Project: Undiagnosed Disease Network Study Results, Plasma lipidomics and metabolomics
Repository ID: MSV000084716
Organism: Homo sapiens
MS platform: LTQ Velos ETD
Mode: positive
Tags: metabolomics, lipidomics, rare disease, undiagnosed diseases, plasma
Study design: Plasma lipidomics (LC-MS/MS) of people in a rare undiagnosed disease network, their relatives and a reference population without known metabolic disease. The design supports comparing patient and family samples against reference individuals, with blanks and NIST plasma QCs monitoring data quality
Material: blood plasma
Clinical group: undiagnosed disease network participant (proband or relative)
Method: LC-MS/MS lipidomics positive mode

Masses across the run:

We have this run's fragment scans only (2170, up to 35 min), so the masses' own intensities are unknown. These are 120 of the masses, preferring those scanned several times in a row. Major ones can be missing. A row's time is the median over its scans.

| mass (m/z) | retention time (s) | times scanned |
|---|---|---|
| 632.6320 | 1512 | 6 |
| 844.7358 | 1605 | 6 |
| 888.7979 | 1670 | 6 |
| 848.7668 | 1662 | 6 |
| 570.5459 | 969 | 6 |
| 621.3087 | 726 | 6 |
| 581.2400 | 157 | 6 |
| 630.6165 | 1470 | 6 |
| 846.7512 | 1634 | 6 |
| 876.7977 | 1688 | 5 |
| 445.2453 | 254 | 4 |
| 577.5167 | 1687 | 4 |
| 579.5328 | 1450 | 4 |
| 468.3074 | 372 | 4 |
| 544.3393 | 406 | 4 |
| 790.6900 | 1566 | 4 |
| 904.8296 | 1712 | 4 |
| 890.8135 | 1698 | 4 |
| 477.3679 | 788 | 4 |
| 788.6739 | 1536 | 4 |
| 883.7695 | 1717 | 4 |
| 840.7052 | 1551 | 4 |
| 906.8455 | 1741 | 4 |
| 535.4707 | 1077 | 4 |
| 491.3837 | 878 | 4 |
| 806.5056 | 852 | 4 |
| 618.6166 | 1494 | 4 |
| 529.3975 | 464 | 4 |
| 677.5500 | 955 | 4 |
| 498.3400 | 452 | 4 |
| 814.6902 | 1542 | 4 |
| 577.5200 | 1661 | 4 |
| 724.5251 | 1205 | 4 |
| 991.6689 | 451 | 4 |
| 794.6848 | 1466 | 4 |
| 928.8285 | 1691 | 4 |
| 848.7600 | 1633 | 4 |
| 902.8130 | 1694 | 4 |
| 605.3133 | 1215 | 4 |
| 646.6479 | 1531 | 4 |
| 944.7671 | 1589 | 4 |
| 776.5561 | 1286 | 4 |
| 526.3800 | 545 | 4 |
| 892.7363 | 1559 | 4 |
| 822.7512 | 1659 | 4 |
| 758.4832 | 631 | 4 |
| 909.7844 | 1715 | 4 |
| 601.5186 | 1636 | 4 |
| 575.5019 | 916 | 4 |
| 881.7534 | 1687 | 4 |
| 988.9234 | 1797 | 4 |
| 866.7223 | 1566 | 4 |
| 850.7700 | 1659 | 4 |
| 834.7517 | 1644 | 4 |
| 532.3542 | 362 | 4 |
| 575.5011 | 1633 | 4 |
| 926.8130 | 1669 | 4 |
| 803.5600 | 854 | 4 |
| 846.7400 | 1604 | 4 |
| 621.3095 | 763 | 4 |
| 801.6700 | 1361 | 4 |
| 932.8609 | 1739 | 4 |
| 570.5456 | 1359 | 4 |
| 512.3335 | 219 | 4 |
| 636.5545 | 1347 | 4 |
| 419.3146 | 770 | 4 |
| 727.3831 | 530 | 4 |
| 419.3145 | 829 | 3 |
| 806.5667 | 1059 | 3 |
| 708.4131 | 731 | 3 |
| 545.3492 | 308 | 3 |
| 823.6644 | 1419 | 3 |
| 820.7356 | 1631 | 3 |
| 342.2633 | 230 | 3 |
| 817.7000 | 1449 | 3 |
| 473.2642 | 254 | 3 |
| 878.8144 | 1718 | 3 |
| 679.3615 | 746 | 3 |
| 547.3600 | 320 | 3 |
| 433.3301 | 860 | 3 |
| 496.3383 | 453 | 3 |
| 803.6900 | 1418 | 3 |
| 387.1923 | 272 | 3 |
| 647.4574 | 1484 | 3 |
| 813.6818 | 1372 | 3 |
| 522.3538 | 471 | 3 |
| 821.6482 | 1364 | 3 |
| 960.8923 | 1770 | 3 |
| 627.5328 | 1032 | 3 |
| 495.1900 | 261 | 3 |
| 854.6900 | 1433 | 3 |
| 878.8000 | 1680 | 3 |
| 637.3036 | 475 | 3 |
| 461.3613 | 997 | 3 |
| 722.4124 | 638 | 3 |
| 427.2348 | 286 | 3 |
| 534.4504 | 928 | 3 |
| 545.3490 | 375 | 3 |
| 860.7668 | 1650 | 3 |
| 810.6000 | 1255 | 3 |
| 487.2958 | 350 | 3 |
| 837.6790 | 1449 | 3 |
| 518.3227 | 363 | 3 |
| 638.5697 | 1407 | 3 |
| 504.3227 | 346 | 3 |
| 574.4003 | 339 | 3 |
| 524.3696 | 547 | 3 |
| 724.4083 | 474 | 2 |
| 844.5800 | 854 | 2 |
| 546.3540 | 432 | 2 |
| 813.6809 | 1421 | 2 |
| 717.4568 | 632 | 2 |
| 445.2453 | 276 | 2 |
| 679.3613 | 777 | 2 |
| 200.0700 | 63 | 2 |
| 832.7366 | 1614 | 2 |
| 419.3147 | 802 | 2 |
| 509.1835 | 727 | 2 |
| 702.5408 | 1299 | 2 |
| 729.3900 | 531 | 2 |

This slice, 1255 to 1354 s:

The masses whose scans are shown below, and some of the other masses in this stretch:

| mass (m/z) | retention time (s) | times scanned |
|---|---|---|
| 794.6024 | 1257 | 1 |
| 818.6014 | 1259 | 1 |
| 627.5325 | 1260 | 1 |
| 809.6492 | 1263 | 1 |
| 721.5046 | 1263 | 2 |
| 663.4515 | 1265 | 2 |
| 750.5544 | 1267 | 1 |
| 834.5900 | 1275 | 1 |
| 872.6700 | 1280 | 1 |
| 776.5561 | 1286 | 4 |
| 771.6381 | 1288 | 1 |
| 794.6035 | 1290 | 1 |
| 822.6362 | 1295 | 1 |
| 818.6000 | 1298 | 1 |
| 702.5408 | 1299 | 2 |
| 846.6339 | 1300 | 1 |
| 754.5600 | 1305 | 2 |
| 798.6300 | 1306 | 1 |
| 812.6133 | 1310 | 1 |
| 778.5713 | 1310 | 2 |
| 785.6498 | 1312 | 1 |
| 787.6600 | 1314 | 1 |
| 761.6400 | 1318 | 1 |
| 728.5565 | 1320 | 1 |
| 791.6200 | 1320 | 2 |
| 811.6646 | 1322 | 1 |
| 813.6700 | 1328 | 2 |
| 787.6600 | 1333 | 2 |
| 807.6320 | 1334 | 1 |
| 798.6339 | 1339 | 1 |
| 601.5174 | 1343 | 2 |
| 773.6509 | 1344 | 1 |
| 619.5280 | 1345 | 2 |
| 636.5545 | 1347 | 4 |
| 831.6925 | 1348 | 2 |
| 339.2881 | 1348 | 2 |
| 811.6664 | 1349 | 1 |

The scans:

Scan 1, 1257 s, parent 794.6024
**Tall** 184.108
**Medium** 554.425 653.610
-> Ion formula probably C46H85NO7P+.

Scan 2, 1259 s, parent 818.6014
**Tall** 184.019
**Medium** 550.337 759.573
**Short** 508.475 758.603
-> Ion formula probably C48H85NO7P+. This scan alone may not settle the call. Some main peaks are unassigned, so the spectrum may be mixed.

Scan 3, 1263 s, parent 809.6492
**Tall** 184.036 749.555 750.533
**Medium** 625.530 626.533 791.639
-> Ion formula probably C47H90N2O6P+. This scan alone may not settle the call. Some main peaks are unassigned, so the spectrum may be mixed.

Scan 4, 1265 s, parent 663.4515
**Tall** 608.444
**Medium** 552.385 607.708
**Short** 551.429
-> The ion is C42H64O4P+. This scan alone may not settle the call. Some main peaks are unassigned, so the spectrum may be mixed.

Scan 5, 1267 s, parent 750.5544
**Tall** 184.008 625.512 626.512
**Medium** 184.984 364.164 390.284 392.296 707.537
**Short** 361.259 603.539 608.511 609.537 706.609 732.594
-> Candidate ion formulas, none certain: C40H82NO7P2+ 0.37.

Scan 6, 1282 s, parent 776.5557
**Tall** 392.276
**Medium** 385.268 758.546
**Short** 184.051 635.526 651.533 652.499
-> Ion formula probably C45H79NO7P+. This scan alone may not settle the call.

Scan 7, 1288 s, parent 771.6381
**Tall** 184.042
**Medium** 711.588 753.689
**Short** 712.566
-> Ion formula probably C44H88N2O6P+. This scan alone may not settle the call. Some main peaks are unassigned, so the spectrum may be mixed.

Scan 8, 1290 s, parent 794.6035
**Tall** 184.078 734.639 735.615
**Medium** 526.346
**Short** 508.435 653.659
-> Ion formula probably C46H85NO7P+.

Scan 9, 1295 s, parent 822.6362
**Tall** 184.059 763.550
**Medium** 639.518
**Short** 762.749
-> Likely formula C48H88NO7P ([M+H]+, ion C48H89NO7P+). This scan alone may not settle the call.
Peaks:
  m/z 184.059 C8H10NO4+

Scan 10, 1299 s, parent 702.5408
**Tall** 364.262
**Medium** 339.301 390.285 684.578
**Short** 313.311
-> Ion formula probably C39H77NO7P+.
Peaks:
  m/z 313.311 C20H41O2+

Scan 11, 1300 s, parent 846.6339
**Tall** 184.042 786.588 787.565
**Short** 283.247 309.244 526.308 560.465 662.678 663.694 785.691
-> Tentatively the lipid PC O-40:4 (C48H90NO7P, [M+Na]+). This ion alone may not settle the call.
Peaks:
  m/z 786.588 C46H84NaO6P+•

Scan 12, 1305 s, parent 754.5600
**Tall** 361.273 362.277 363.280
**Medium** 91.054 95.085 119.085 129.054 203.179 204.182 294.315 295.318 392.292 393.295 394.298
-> Low-mass fragments fit 129.054 C6H9O3+, 119.085 C9H11+, 95.085 C7H11+, 91.054 C7H7+.

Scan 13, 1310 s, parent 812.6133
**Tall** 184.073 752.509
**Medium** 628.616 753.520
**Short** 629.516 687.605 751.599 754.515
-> PC 38:3, C46H86NO8P, [M+H]+; phosphatidylcholine by its class-specific fragments. Only the total of carbons and double bonds is known.
Peaks:
  m/z 184.073 C5H15NO4P+
  m/z 687.605 C41H84O5P+
  m/z 751.599 C45H84O6P+ loss of CH3NO2

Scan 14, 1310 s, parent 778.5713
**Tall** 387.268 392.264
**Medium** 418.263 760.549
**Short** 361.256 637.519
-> The ion is C45H81NO7P+. This scan alone may not settle the call.

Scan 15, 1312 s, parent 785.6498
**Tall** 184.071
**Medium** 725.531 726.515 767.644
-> The ion is C45H90N2O6P+. This scan alone may not settle the call. Some main peaks are unassigned, so the spectrum may be mixed.

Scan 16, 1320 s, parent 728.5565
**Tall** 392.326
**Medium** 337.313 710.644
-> Ion formula probably C41H79NO7P+. This scan alone may not settle the call.

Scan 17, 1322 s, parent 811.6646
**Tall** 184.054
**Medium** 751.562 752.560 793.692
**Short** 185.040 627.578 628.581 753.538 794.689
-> Ion formula probably C47H92N2O6P+. This scan alone may not settle the call. Some main peaks are unassigned, so the spectrum may be mixed.

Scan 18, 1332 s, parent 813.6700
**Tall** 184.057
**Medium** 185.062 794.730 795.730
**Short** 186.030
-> Ion formula probably C47H92N2O6P+. What was isolated is the M+2 isotope of that ion.

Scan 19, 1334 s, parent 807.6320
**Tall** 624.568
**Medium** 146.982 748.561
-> Tentatively the lipid SM 40:2;O2 (C45H89N2O6P, [M+Na]+).
Peaks:
  m/z 146.982 C2H5NaO4P+
  m/z 748.561 C42H80NNaO6P+ loss of C3H9N

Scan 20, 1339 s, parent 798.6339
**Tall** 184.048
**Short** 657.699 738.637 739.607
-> Ion formula probably C46H89NO7P+. This scan alone may not settle the call.

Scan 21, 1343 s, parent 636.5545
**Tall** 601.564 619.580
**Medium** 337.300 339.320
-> Likely inorganic or metal-containing ion.

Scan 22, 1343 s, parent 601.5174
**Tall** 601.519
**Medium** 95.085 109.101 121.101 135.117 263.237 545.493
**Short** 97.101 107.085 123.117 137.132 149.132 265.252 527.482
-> Ion formula probably C39H69O4+.
Peaks:
  m/z 95.085 C7H11+
  m/z 97.101 C7H13+
  m/z 107.085 C8H11+
  m/z 109.101 C8H13+
  m/z 121.101 C9H13+
  m/z 123.117 C9H15+
  m/z 135.117 C10H15+
  m/z 137.132 C10H17+
  m/z 149.132 C11H17+
  m/z 263.237 C18H31O+
  m/z 265.252 C18H33O+
  m/z 527.482 C36H63O2+ loss of C3H6O2
  m/z 545.493 C36H65O3+ loss of C3H4O
  m/z 601.519 precursor

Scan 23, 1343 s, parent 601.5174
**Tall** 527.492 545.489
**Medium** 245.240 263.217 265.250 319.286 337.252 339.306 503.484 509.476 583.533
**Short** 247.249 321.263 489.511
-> Ion formula probably C39H69O4+.

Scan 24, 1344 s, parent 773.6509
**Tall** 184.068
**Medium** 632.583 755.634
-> The ion is C44H90N2O6P+.

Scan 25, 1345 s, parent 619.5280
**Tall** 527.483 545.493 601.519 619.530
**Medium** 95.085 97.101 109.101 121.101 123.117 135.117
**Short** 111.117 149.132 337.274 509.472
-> Likely formula C39H70O5 ([M+H]+, ion C39H71O5+).
Peaks:
  m/z 95.085 C7H11+
  m/z 97.101 C7H13+
  m/z 109.101 C8H13+
  m/z 111.117 C8H15+
  m/z 121.101 C9H13+
  m/z 123.117 C9H15+
  m/z 135.117 C10H15+
  m/z 149.132 C11H17+
  m/z 337.274 C21H37O3+
  m/z 509.472 C36H61O+
  m/z 527.483 C36H63O2+ loss of C3H8O3
  m/z 545.493 C36H65O3+ loss of C3H6O2
  m/z 601.519 C39H69O4+ loss of H2O
  m/z 619.530 precursor

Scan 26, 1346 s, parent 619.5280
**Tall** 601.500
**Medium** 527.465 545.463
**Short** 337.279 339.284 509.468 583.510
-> Ion formula probably C39H71O5+. This scan alone may not settle the call. Some main peaks are unassigned, so the spectrum may be mixed.

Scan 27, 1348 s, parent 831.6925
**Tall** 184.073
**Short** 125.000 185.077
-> Likely formula C47H95N2O7P ([M+H]+, ion C47H96N2O7P+).
Peaks:
  m/z 184.073 C5H15NO4P+

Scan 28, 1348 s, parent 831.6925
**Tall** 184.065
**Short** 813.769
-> Likely formula C47H95N2O7P ([M+H]+, ion C47H96N2O7P+). This scan alone may not settle the call.

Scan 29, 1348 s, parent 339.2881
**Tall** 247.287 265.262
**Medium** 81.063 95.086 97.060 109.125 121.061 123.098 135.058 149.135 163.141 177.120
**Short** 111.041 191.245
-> The ion is C21H39O3+. This scan alone may not settle the call. Some main peaks are unassigned, so the spectrum may be mixed.

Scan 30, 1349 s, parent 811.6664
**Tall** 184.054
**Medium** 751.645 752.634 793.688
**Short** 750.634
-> Ion formula probably C47H92N2O6P+. This scan alone may not settle the call. Some main peaks are unassigned, so the spectrum may be mixed.

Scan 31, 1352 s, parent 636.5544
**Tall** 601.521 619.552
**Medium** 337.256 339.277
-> Comes out with scan 25, and together they fit one molecule, C39H70O5, as [M+H]+ there and [M+NH4]+ here. That would make the ion C39H74NO5+.

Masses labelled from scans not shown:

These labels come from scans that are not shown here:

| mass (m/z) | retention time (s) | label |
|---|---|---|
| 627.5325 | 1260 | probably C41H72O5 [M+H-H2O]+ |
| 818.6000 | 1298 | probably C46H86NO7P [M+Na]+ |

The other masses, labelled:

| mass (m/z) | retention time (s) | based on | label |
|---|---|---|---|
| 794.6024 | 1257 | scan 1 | tentatively C46H85NO7P+ |
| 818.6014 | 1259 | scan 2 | tentatively C48H85NO7P+ (the spectrum may be mixed) |
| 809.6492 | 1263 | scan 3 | tentatively C47H90N2O6P+ (the spectrum may be mixed) |
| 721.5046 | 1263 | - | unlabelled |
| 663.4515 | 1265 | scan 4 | probably C42H64O4P+ (the spectrum may be mixed) |
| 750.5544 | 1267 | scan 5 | unlabelled |
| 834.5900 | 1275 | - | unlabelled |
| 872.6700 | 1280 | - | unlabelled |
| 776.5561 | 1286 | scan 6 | tentatively C45H79NO7P+ |
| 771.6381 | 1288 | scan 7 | tentatively C44H88N2O6P+ (the spectrum may be mixed) |
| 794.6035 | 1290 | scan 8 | tentatively C46H85NO7P+ |
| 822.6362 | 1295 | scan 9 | probably C48H88NO7P [M+H]+ |
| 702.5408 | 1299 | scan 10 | tentatively C39H77NO7P+ |
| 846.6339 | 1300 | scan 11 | tentatively PC O-40:4, C48H90NO7P [M+Na]+ |
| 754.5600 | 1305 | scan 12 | unlabelled |
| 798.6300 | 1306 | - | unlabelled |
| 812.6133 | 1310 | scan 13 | PC 38:3, C46H86NO8P [M+H]+ |
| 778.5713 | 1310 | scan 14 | probably C45H81NO7P+ |
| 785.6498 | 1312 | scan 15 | probably C45H90N2O6P+ (the spectrum may be mixed) |
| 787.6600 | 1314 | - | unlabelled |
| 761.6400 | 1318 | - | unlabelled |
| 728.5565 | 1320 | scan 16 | tentatively C41H79NO7P+ |
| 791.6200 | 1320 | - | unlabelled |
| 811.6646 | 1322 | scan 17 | tentatively C47H92N2O6P+ (the spectrum may be mixed) |
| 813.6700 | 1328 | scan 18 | perhaps an isotope peak of C47H92N2O6P+ |
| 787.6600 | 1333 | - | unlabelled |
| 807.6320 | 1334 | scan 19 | tentatively SM 40:2;O2, C45H89N2O6P [M+Na]+ |
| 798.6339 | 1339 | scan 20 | tentatively C46H89NO7P+ |
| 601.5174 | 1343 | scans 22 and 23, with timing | probably [M+H-H2O]+ of the molecule that gives 619.5280 (C39H70O5) |
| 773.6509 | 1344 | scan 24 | probably C44H90N2O6P+ |
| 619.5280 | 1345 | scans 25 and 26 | probably C39H70O5 [M+H]+ |
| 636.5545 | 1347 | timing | probably [M+NH4]+ of the molecule that gives 619.5280 (C39H70O5) |
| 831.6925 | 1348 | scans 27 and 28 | probably C47H95N2O7P [M+H]+ |
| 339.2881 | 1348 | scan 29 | probably C21H39O3+ (the spectrum may be mixed) |
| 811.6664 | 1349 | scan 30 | tentatively C47H92N2O6P+ (the spectrum may be mixed) |

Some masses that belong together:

- At 1345 s, 3 masses probably come from one molecule, C39H70O5: 619.5280 [M+H]+, 636.5545 [M+NH4]+ and 601.5174 [M+H-H2O]+.